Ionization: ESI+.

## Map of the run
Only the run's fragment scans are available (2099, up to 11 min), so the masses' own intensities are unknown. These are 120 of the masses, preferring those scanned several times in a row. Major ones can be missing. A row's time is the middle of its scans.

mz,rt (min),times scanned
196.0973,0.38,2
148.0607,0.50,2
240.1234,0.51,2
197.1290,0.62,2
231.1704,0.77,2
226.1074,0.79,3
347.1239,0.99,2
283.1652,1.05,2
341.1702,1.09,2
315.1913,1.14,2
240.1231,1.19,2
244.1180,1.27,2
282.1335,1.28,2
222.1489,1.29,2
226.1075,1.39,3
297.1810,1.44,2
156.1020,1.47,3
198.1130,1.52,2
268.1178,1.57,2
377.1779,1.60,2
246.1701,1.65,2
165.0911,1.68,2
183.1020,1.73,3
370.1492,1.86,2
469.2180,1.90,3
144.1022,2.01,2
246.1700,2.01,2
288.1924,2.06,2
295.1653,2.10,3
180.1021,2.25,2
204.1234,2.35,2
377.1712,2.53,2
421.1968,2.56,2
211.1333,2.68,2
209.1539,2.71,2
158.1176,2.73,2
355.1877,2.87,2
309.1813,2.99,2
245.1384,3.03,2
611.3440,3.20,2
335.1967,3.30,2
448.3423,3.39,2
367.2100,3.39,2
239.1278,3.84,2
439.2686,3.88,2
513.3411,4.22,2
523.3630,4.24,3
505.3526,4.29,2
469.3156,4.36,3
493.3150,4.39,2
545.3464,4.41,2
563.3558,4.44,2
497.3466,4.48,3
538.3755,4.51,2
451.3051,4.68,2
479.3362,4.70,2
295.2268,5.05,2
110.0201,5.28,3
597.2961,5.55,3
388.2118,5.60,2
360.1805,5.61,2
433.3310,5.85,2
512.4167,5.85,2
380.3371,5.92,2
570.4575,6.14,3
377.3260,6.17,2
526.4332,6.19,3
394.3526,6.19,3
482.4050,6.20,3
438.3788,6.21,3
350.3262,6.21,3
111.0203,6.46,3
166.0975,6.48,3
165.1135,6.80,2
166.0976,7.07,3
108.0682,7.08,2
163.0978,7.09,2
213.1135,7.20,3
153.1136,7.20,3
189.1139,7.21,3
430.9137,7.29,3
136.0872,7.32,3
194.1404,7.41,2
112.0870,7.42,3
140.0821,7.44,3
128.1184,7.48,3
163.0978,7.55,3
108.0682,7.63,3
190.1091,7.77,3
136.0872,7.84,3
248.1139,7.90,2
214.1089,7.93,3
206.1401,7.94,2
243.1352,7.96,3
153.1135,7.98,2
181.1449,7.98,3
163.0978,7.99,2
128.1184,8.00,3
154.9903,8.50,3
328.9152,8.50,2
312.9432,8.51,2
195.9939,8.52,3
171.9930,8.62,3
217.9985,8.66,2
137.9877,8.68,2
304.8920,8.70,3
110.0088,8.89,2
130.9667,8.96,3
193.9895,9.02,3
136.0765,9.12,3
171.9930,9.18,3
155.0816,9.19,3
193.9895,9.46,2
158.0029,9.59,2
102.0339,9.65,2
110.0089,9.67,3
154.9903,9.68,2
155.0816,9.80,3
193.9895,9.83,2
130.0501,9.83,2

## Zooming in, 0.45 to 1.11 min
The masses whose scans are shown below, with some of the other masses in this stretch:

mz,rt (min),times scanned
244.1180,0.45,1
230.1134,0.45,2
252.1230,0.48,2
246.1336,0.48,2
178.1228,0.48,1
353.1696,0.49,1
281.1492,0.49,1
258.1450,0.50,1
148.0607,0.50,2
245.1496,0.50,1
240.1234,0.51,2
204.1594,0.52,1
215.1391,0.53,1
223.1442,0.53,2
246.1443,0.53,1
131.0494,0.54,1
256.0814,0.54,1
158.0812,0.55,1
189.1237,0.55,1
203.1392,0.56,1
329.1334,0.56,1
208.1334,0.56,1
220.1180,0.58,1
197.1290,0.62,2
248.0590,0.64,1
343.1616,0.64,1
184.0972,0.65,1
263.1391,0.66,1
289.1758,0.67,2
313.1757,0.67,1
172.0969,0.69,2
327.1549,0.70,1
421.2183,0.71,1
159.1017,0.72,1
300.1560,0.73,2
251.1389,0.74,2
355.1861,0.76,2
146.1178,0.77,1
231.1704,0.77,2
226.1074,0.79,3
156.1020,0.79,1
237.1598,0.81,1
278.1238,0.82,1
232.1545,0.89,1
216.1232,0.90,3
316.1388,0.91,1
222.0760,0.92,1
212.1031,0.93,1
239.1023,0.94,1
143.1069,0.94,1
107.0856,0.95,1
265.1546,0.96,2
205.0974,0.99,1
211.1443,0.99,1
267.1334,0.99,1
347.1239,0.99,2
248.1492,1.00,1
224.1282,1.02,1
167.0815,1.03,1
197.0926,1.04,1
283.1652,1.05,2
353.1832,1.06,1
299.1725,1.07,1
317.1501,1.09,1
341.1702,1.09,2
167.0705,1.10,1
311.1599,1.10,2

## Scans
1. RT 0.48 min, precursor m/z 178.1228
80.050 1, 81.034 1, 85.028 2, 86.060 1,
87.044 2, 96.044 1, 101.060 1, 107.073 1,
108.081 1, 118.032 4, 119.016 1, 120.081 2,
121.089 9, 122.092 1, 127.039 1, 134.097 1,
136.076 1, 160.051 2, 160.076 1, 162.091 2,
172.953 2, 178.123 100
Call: Ion formula C11H16NO+; adduct and structure open.
Annotated peaks: 178.123: precursor; 162.091: C10H12NO+; 136.076: C8H10NO+; 134.097: C9H12N+; 121.089: C8H11N+•; 120.081: C8H10N+; 108.081: C7H10N+; 107.073: C7H9N+•; 96.044: C5H6NO+; 86.060: C4H8NO+; 81.034: C5H5O+; 80.050: C5H6N+

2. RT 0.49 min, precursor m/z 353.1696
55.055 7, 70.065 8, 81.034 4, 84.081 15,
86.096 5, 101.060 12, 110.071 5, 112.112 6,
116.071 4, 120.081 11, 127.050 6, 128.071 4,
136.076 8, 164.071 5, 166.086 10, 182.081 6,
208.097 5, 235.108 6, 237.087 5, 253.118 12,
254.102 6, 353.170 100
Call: Ranked ion formulas (unconfirmed): C17H25N2O6+ 0.74. Top candidate: [M+H]+ of C17H24N2O6. If C17H25N2O6+: fragments: 254.102 C12H16NO5+, 253.118 C12H17N2O4+, 237.087 C11H13N2O4+, 235.108 C12H15N2O3+, 208.097 C11H14NO3+, 182.081 C9H12NO3+, 166.086 C9H12NO2+, 164.071 C9H10NO2+, 136.076 C8H10NO+, 128.071 C6H10NO2+, 127.050 C5H7N2O2+, 120.081 C8H10N+, 116.071 C5H10NO2+, 112.112 C7H14N+, 101.060 C5H9O2+, 86.096 C5H12N+, 84.081 C5H10N+, 81.034 C5H5O+, 70.065 C4H8N+, 55.055 C4H7+. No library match.

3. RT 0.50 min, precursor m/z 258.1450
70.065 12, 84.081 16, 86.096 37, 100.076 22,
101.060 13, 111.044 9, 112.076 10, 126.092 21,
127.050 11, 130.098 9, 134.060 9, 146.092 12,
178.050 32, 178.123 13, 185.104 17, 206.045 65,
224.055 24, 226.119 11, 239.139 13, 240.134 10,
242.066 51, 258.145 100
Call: Ion formula probably C11H20N3O4+. This ion alone may not settle the call.
Annotated peaks: 258.145: precursor; 240.134: C11H18N3O3+; 226.119: C10H16N3O3+; 146.092: C5H12N3O2+; 134.060: C8H8NO+; 130.098: C5H12N3O+; 127.050: C5H7N2O2+; 126.092: C7H12NO+; 112.076: C6H10NO+; 111.044: C6H7O2+; 101.060: C5H9O2+; 100.076: C5H10NO+; 86.096: C5H12N+; 84.081: C5H10N+; 70.065: C4H8N+

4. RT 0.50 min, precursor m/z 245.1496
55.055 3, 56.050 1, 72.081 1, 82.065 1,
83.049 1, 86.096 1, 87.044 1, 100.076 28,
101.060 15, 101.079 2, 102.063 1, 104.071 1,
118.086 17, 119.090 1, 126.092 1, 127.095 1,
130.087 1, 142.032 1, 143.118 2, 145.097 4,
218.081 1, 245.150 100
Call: Ion formula C11H21N2O4+; adduct and structure open.
Annotated peaks: 245.150: precursor; 145.097: C6H13N2O2+; 143.118: C7H15N2O+; 118.086: C5H12NO2+; 101.060: C5H9O2+; 100.076: C5H10NO+; 86.096: C5H12N+; 83.049: C5H7O+; 55.055: C4H7+

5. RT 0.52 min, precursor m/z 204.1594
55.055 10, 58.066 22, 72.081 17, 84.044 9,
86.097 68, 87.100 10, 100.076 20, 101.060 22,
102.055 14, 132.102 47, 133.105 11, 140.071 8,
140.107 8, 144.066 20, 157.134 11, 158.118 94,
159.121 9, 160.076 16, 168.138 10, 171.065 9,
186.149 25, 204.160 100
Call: Ion formula C10H22NO3+; adduct and structure open.
Annotated peaks: 204.160: precursor; 186.149: C10H20NO2+; 168.138: C10H18NO+; 158.118: C8H16NO2+; 140.107: C8H14NO+; 132.102: C6H14NO2+; 102.055: C4H8NO2+; 101.060: C5H9O2+; 100.076: C5H10NO+; 86.097: C5H12N+; 84.044: C4H6NO+; 72.081: C4H10N+; 58.066: C3H8N+; 55.055: C4H7+

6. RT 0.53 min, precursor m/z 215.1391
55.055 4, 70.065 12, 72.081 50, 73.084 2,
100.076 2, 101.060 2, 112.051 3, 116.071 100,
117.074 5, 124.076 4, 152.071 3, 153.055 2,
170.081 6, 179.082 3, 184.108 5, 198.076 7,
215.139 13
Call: Level 2: Valylproline | C10H18N2O3 | [M+H]+ | C(N)(C(=O)N1CCCC1C(=O)O)C(C)C.
Annotated peaks: 215.139: precursor; 170.081: C8H12NO3+; 116.071: C5H10NO2+; 72.081: C4H10N+ valine immonium; 70.065: C4H8N+ pyrrolinium (proline/pyrrolidine immonium); 55.055: C4H7+

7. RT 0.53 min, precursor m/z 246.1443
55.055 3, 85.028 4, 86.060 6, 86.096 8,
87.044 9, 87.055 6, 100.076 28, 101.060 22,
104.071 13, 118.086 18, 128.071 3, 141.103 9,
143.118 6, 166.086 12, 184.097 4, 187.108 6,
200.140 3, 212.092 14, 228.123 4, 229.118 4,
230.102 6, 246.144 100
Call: Likely formula C10H19N3O4 ([M+H]+, ion C10H20N3O4+). Likely class: Carboxylic acids and derivatives.
Annotated peaks: 246.144: precursor; 229.118: C10H17N2O4+; 200.140: C9H18N3O2+; 187.108: C8H15N2O3+; 184.097: C9H14NO3+; 166.086: C9H12NO2+; 143.118: C7H15N2O+; 141.103: C7H13N2O+; 128.071: C6H10NO2+; 118.086: C5H12NO2+; 104.071: C4H10NO2+; 101.060: C5H9O2+; 100.076: C5H10NO+; 87.055: C3H7N2O+; 87.044: C4H7O2+; 86.096: C5H12N+; 86.060: C4H8NO+; 85.028: C4H5O2+; 55.055: C4H7+
Ranked candidates for C10H19N3O4 [M+H]+: 0.06 Asparaginyl-Isoleucine, CCC(C)C(NC(=O)C(N)CC(N)=O)C(=O)O; 0.05 Asn-Leu, CC(C)CC(NC(=O)C(N)CC(N)=O)C(=O)O; 0.89 something else

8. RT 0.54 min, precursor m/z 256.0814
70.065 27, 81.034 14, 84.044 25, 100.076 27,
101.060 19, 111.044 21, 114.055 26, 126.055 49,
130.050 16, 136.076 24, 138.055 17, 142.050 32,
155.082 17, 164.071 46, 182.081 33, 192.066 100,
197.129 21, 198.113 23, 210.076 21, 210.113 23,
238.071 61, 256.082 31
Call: Likely formula C11H13NO6 ([M+H]+, ion C11H14NO6+).
Annotated peaks: 256.082: precursor; 238.071: C11H12NO5+; 210.076: C10H12NO4+; 192.066: C10H10NO3+; 182.081: C9H12NO3+; 164.071: C9H10NO2+; 142.050: C6H8NO3+; 138.055: C7H8NO2+; 136.076: C8H10NO+; 130.050: C5H8NO3+; 126.055: C6H8NO2+; 114.055: C5H8NO2+; 111.044: C6H7O2+; 101.060: C5H9O2+; 100.076: C5H10NO+; 84.044: C4H6NO+; 81.034: C5H5O+; 70.065: C4H8N+
Ranked candidates for C11H13NO6 [M+H]+: 0.11 2-(3,4-dimethyl-2,5-dioxopyrrol-1-yl)pentanedioic acid, CC1=C(C)C(=O)N(C(CCC(=O)O)C(=O)O)C1=O; 0.89 something else

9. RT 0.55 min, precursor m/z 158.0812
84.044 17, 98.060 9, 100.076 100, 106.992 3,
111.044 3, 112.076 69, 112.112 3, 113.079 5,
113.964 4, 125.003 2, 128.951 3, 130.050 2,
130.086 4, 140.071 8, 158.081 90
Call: Likely formula C7H11NO3 ([M+H]+, ion C7H12NO3+).
Annotated peaks: 158.081: precursor; 140.071: C7H10NO2+; 112.076: C6H10NO+; 100.076: C5H10NO+; 98.060: C5H8NO+; 84.044: C4H6NO+
Ranked candidates for C7H11NO3 [M+H]+: 0.16 1-ethyl-5-oxopyrrolidine-2-carboxylic acid, CCN1C(=O)CCC1C(=O)O; 0.03 N-acetylproline, CC(=O)N1CCCC1C(=O)O; 0.81 something else

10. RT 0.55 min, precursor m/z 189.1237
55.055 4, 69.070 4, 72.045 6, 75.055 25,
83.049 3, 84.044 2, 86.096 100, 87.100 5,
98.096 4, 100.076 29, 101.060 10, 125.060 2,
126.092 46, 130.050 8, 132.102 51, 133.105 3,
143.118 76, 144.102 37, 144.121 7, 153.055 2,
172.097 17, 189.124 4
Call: Ion formula C8H17N2O3+; adduct and structure open.
Annotated peaks: 189.124: precursor; 172.097: C8H14NO3+; 144.102: C7H14NO2+; 143.118: C7H15N2O+; 132.102: C6H14NO2+; 130.050: C5H8NO3+; 126.092: C7H12NO+; 101.060: C5H9O2+; 100.076: C5H10NO+; 98.096: C6H12N+; 86.096: C5H12N+; 75.055: C2H7N2O+; 72.045: C3H6NO+; 69.070: C5H9+

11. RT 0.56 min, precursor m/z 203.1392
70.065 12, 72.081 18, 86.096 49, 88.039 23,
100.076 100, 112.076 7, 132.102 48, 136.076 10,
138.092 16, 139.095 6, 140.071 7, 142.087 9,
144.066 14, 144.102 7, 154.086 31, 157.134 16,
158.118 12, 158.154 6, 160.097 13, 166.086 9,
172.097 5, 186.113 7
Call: Likely formula C9H18N2O3 ([M+H]+, ion C9H19N2O3+).
Annotated peaks: 186.113: C9H16NO3+; 172.097: C8H14NO3+; 160.097: C7H14NO3+; 158.118: C8H16NO2+; 157.134: C8H17N2O+; 154.086: C8H12NO2+; 144.102: C7H14NO2+; 144.066: C6H10NO3+; 142.087: C7H12NO2+; 140.071: C7H10NO2+; 138.092: C8H12NO+; 136.076: C8H10NO+; 132.102: C6H14NO2+; 112.076: C6H10NO+; 100.076: C5H10NO+; 88.039: C3H6NO2+; 86.096: C5H12N+; 72.081: C4H10N+; 70.065: C4H8N+
Ranked candidates for C9H18N2O3 [M+H]+: 0.11 Ala-Leu, CC(C)CC(NC(=O)C(C)N)C(=O)O; 0.08 Ala-Ile, CCC(C)C(NC(=O)C(C)N)C(=O)O; 0.81 something else

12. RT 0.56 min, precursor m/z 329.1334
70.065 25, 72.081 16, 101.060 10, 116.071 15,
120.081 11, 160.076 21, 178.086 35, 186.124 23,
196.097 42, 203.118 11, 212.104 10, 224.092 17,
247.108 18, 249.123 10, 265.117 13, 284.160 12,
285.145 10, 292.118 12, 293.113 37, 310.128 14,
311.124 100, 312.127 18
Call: Likely formula C14H20N2O7 ([M+H]+, ion C14H21N2O7+).
Annotated peaks: 311.124: C14H19N2O6+; 293.113: C14H17N2O5+; 285.145: C13H21N2O5+; 249.123: C13H17N2O3+; 247.108: C13H15N2O3+; 224.092: C11H14NO4+; 203.118: C12H15N2O+; 196.097: C10H14NO3+; 178.086: C10H12NO2+; 160.076: C10H10NO+; 120.081: C8H10N+; 116.071: C5H10NO2+; 101.060: C5H9O2+; 72.081: C4H10N+; 70.065: C4H8N+

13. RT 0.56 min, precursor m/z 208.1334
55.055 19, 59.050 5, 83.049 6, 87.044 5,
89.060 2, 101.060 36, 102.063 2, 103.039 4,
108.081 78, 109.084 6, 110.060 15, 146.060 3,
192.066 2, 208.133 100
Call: Ion formula C12H18NO2+; adduct and structure open.
Annotated peaks: 208.133: precursor; 110.060: C6H8NO+; 108.081: C7H10N+; 101.060: C5H9O2+; 87.044: C4H7O2+; 83.049: C5H7O+; 59.050: C3H7O+; 55.055: C4H7+

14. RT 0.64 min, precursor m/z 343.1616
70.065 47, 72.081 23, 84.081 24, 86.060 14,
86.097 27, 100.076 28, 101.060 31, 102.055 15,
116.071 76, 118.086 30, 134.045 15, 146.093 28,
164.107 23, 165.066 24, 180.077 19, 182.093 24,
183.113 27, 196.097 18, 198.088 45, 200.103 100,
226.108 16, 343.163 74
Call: Ion formula probably C14H23N4O6+. This ion alone may not settle the call.
Annotated peaks: 343.163: precursor; 226.108: C11H16NO4+; 200.103: C8H14N3O3+; 198.088: C8H12N3O3+; 196.097: C10H14NO3+; 183.113: C9H15N2O2+; 182.093: C8H12N3O2+; 180.077: C8H10N3O2+; 165.066: C8H9N2O2+; 164.107: C10H14NO+; 146.093: C5H12N3O2+; 134.045: C4H8NO4+; 118.086: C5H12NO2+; 116.071: C5H10NO2+; 102.055: C4H8NO2+; 101.060: C5H9O2+; 100.076: C5H10NO+; 86.097: C5H12N+; 86.060: C4H8NO+; 84.081: C5H10N+; 72.081: C4H10N+; 70.065: C4H8N+

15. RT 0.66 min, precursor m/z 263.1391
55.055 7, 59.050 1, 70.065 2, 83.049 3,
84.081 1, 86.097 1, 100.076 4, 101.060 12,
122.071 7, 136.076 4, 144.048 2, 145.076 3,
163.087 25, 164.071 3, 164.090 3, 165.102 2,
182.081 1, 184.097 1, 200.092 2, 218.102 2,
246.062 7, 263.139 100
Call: Ion formula C14H19N2O3+; adduct and structure open.
Annotated peaks: 263.139: precursor; 184.097: C9H14NO3+; 182.081: C9H12NO3+; 165.102: C9H13N2O+; 164.071: C9H10NO2+; 163.087: C9H11N2O+; 145.076: C9H9N2+; 136.076: C8H10NO+; 101.060: C5H9O2+; 100.076: C5H10NO+; 86.097: C5H12N+; 84.081: C5H10N+; 83.049: C5H7O+; 70.065: C4H8N+; 59.050: C3H7O+; 55.055: C4H7+

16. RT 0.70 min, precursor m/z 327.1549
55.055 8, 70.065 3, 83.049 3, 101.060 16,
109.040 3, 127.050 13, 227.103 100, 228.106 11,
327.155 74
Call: Ion formula probably C15H23N2O6+.
Annotated peaks: 327.155: precursor; 227.103: C10H15N2O4+; 127.050: C5H7N2O2+; 101.060: C5H9O2+; 55.055: C4H7+

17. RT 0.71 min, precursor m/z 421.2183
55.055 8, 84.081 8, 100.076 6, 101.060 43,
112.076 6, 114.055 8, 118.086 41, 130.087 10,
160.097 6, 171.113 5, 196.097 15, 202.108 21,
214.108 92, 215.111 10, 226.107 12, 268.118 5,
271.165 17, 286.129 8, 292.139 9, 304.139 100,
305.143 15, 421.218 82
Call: Ranked ion formulas (unconfirmed): C18H33N2O9+ 0.70. If C18H33N2O9+: assigned ions: 304.139 C13H22NO7+, 292.139 C12H22NO7+, 286.129 C13H20NO6+, 271.165 C13H23N2O4+, 226.107 C11H16NO4+, 214.108 C10H16NO4+, 202.108 C9H16NO4+, 196.097 C10H14NO3+, 171.113 C8H15N2O2+, 160.097 C7H14NO3+, 130.087 C6H12NO2+, 118.086 C5H12NO2+, 114.055 C5H8NO2+, 112.076 C6H10NO+, 101.060 C5H9O2+, 100.076 C5H10NO+, 84.081 C5H10N+, 55.055 C4H7+. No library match.

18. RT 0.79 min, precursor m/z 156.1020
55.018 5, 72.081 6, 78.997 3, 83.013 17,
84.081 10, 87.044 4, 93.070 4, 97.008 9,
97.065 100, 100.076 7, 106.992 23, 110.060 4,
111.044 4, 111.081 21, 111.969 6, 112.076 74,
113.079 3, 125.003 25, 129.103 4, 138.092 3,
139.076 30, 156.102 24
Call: Ion formula C8H14NO2+; adduct and structure open.
Annotated peaks: 156.102: precursor; 139.076: C8H11O2+; 112.076: C6H10NO+; 111.081: C7H11O+; 111.044: C6H7O2+; 110.060: C6H8NO+; 100.076: C5H10NO+; 97.065: C6H9O+; 93.070: C7H9+; 84.081: C5H10N+; 83.013: C4H3O2+; 72.081: C4H10N+; 55.018: C3H3O+

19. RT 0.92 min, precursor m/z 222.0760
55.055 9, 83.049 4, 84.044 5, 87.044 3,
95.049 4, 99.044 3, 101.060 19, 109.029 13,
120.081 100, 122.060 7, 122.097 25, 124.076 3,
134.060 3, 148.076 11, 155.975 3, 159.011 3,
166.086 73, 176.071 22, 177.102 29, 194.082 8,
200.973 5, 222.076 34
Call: [M+H]+ of C11H11NO4, probably 2-(oxaldehydoylamino)-3-phenylpropanoic acid, O=CC(=O)NC(Cc1ccccc1)C(=O)O.
Annotated peaks: 222.076: precursor; 194.082: C10H12NO3+; 176.071: C10H10NO2+; 166.086: C9H12NO2+; 148.076: C9H10NO+; 122.097: C8H12N+; 122.060: C7H8NO+; 120.081: C8H10N+ phenylalanine immonium; 109.029: C6H5O2+; 101.060: C5H9O2+; 95.049: C6H7O+; 84.044: C4H6NO+; 55.055: C4H7+
Ranked candidates for C11H11NO4 [M+H]+: 0.71 2-(oxaldehydoylamino)-3-phenylpropanoic acid, O=CC(=O)NC(Cc1ccccc1)C(=O)O; 0.29 something else

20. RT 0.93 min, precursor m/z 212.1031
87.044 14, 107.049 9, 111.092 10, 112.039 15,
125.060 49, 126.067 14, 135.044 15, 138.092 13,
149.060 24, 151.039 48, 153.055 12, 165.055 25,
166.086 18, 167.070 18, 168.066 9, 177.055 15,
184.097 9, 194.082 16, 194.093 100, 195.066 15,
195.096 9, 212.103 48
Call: Likely formula C9H13N3O3 ([M+H]+, ion C9H14N3O3+).
Annotated peaks: 212.103: precursor; 194.093: C9H12N3O2+; 168.066: C8H10NO3+; 153.055: C8H9O3+; 151.039: C8H7O3+; 138.092: C8H12NO+; 135.044: C8H7O2+; 126.067: C5H8N3O+; 125.060: C7H9O2+; 112.039: C5H6NO2+; 111.092: C6H11N2+; 107.049: C7H7O+; 87.044: C4H7O2+

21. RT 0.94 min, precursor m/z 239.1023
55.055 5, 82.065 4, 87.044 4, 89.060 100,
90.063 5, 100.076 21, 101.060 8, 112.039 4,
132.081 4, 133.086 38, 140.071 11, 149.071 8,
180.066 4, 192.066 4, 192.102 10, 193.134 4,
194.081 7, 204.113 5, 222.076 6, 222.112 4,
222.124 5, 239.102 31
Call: Comes out with scan 19, and the two masses fit one molecule, C11H11NO4, as [M+H]+ there and [M+NH4]+ here. So this ion is probably C11H15N2O4+.
Annotated peaks: 239.102: precursor; 222.076: C11H12NO4+; 194.081: C10H12NO3+; 180.066: C9H10NO3+; 149.071: C8H9N2O+; 140.071: C7H10NO2+; 132.081: C9H10N+; 112.039: C5H6NO2+; 101.060: C5H9O2+; 100.076: C5H10NO+; 89.060: C4H9O2+; 55.055: C4H7+

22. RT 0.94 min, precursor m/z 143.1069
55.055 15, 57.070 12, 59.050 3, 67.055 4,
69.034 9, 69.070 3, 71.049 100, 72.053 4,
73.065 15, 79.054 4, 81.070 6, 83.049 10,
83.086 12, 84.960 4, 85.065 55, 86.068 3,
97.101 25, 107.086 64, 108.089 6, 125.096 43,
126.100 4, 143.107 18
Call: Ion formula C8H15O2+; adduct and structure open.
Annotated peaks: 143.107: precursor; 125.096: C8H13O+; 107.086: C8H11+; 97.101: C7H13+; 85.065: C5H9O+; 83.086: C6H11+; 83.049: C5H7O+; 81.070: C6H9+; 79.054: C6H7+; 73.065: C4H9O+; 71.049: C4H7O+; 69.034: C4H5O+; 67.055: C5H7+; 57.070: C4H9+; 55.055: C4H7+

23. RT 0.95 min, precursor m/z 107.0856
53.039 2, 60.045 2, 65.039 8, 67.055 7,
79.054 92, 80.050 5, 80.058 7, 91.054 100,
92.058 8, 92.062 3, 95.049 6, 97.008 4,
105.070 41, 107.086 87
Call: Ion formula C8H11+; adduct and structure open.
Annotated peaks: 107.086: precursor; 91.054: C7H7+; 79.054: C6H7+; 67.055: C5H7+; 65.039: C5H5+
Ranked candidates for C8H12O [M+H-H2O]+: 0.07 2,5-dimethylcyclohexa-2,4-dien-1-ol, CC1=CC=C(C)C(O)C1; 0.06 1,5-dimethylcyclohexa-2,4-dien-1-ol, CC1=CC=CC(C)(O)C1; 0.05 1,4-dimethylcyclohexa-2,4-dien-1-ol, CC1=CCC(C)(O)C=C1; 0.82 something else

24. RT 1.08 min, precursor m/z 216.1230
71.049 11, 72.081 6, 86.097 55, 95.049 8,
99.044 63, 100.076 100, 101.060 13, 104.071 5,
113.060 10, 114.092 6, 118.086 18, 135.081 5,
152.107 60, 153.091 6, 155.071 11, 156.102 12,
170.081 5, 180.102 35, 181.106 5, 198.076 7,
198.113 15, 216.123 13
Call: Ion formula C10H18NO4+; adduct and structure open.
Annotated peaks: 216.123: precursor; 198.113: C10H16NO3+; 180.102: C10H14NO2+; 170.081: C8H12NO3+; 156.102: C8H14NO2+; 155.071: C8H11O3+; 153.091: C9H13O2+; 152.107: C9H14NO+; 135.081: C9H11O+; 118.086: C5H12NO2+; 114.092: C6H12NO+; 113.060: C6H9O2+; 104.071: C4H10NO2+; 101.060: C5H9O2+; 100.076: C5H10NO+; 99.044: C5H7O2+; 95.049: C6H7O+; 86.097: C5H12N+; 72.081: C4H10N+; 71.049: C4H7O+

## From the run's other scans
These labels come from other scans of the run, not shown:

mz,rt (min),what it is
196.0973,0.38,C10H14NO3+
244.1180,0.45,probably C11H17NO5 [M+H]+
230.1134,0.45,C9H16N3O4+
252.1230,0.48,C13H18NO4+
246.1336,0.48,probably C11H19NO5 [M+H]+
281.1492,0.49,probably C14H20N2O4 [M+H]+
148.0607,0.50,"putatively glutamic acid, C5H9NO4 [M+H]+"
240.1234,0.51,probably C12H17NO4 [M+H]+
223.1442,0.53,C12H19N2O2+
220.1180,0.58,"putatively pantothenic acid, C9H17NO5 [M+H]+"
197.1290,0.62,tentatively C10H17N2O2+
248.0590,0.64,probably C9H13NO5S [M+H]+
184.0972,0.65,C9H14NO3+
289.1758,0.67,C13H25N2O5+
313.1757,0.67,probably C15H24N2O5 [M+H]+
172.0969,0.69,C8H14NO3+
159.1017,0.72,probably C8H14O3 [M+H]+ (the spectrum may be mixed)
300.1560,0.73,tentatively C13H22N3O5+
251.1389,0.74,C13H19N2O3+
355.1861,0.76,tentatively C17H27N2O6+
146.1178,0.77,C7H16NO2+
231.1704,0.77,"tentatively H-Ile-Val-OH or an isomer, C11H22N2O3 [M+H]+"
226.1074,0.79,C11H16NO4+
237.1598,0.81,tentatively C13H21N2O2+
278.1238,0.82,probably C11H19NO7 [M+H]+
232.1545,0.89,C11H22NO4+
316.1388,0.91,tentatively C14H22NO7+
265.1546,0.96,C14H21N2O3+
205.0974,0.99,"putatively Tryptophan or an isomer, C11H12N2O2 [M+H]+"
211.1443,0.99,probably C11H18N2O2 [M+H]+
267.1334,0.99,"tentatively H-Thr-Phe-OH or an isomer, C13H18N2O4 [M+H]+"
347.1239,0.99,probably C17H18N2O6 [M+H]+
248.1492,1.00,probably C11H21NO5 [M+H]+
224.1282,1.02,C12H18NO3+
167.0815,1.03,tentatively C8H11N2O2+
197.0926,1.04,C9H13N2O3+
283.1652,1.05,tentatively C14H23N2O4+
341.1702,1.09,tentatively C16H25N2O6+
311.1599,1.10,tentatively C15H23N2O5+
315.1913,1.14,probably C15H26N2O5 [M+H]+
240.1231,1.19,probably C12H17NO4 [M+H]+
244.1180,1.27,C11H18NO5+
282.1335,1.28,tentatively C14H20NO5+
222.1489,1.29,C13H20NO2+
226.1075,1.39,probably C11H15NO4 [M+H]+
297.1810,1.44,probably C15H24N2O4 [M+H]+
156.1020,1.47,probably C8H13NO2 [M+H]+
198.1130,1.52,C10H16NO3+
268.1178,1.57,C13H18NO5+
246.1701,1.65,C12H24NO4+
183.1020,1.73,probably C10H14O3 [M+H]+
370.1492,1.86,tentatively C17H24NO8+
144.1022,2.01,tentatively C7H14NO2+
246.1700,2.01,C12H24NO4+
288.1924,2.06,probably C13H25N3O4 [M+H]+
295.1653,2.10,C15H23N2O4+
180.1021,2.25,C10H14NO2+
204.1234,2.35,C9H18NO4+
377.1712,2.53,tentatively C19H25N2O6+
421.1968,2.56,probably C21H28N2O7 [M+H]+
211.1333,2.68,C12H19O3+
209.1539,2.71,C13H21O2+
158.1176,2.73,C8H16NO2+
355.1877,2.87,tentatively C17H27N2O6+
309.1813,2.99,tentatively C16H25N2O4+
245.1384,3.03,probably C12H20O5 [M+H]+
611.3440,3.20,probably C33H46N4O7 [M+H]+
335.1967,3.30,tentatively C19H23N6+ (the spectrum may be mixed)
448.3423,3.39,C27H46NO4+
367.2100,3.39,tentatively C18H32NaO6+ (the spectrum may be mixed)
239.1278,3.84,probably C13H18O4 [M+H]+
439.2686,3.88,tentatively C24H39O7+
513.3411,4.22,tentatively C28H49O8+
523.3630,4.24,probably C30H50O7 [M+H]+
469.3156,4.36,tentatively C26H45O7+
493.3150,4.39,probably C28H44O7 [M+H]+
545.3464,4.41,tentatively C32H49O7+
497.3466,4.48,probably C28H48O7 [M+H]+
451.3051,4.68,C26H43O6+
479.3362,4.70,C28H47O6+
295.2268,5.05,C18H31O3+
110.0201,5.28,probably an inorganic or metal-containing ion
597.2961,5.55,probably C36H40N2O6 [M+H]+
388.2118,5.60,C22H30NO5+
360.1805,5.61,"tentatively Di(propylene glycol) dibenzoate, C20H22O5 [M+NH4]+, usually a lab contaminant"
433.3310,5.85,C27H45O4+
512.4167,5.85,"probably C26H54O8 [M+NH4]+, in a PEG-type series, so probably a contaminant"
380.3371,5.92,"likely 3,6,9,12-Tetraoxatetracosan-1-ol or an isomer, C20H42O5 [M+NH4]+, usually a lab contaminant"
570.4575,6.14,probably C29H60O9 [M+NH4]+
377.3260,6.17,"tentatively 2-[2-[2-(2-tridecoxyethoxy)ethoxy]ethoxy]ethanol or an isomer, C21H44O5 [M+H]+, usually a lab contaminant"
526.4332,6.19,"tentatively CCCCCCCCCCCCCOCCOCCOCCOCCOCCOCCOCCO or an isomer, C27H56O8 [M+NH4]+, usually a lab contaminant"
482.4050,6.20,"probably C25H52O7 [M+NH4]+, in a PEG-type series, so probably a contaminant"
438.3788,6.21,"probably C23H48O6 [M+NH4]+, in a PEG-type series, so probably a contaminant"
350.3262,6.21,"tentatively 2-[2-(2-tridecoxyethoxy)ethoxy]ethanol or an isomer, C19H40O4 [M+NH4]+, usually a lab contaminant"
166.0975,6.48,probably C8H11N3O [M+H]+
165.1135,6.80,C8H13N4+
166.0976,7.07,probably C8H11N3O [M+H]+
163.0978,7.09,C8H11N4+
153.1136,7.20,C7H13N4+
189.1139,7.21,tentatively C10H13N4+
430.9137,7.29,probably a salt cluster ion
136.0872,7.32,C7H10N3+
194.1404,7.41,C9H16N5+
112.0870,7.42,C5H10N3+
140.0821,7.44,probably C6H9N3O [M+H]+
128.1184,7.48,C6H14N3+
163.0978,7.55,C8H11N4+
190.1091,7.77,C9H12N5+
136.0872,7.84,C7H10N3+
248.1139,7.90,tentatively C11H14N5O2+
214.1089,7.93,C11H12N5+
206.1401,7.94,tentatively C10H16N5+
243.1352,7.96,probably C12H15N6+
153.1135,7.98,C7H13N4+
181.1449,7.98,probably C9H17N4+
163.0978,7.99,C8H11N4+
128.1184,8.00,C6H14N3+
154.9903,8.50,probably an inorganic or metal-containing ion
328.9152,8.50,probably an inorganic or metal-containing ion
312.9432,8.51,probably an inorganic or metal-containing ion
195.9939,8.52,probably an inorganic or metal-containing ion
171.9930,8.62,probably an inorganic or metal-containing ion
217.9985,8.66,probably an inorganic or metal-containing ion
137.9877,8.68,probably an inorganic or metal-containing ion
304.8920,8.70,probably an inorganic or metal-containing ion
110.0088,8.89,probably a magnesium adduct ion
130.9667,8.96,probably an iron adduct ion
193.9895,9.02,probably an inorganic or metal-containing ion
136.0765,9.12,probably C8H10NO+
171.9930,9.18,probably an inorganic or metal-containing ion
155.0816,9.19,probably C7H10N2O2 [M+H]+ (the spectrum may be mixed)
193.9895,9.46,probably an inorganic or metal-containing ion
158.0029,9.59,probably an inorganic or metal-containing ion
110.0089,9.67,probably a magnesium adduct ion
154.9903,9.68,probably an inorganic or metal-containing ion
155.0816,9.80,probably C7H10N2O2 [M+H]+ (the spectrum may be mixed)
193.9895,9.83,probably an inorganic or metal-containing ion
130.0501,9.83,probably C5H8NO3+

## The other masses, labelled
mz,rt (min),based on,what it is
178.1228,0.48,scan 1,C11H16NO+
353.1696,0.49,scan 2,unknown
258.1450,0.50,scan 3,tentatively C11H20N3O4+
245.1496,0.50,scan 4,C11H21N2O4+
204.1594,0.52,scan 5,C10H22NO3+
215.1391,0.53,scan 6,"putatively Valylproline, C10H18N2O3 [M+H]+"
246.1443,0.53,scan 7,probably C10H19N3O4 [M+H]+
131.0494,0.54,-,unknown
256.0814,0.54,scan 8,probably C11H13NO6 [M+H]+
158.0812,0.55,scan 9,probably C7H11NO3 [M+H]+
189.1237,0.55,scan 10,C8H17N2O3+
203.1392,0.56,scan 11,probably C9H18N2O3 [M+H]+
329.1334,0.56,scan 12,probably C14H20N2O7 [M+H]+
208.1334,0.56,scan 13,C12H18NO2+
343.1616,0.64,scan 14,tentatively C14H23N4O6+
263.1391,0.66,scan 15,C14H19N2O3+
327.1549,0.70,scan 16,tentatively C15H23N2O6+
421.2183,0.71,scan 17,unknown
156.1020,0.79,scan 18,C8H14NO2+
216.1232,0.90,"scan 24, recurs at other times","C10H18NO4+ (perhaps background, or a peak's tail)"
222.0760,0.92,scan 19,"likely 2-(oxaldehydoylamino)-3-phenylpropanoic acid, C11H11NO4 [M+H]+"
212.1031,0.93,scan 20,probably C9H13N3O3 [M+H]+
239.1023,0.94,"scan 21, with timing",probably [M+NH4]+ of the molecule that gives 222.0760 (likely 2-(oxaldehydoylamino)-3-phenylpropanoic acid)
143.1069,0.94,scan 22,C8H15O2+
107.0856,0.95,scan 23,C8H11+
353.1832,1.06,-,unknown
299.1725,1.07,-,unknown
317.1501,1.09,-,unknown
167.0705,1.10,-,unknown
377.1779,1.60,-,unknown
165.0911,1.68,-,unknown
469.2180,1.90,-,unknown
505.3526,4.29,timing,probably [M+H-H2O]+ of the molecule that gives 523.3630 (C30H50O7)
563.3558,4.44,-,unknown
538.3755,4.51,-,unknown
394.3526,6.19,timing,"probably [M+NH4]+ of the molecule that gives 377.3260 (C21H44O5), usually a lab contaminant"
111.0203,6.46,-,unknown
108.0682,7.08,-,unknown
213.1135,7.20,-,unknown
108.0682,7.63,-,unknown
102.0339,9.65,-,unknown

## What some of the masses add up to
- At 0.92 min, 2 masses probably come from one molecule, likely 2-(oxaldehydoylamino)-3-phenylpropanoic acid (C11H11NO4): 222.0760 [M+H]+ and 239.1023 [M+NH4]+.
- At 4.24 min, 2 masses probably come from one molecule, C30H50O7: 523.3630 [M+H]+ and 505.3526 [M+H-H2O]+.
- At 6.17 min, 2 masses probably come from one molecule, tentatively 2-[2-[2-(2-tridecoxyethoxy)ethoxy]ethoxy]ethanol or an isomer (C21H44O5), usually a lab contaminant: 377.3260 [M+H]+ and 394.3526 [M+NH4]+.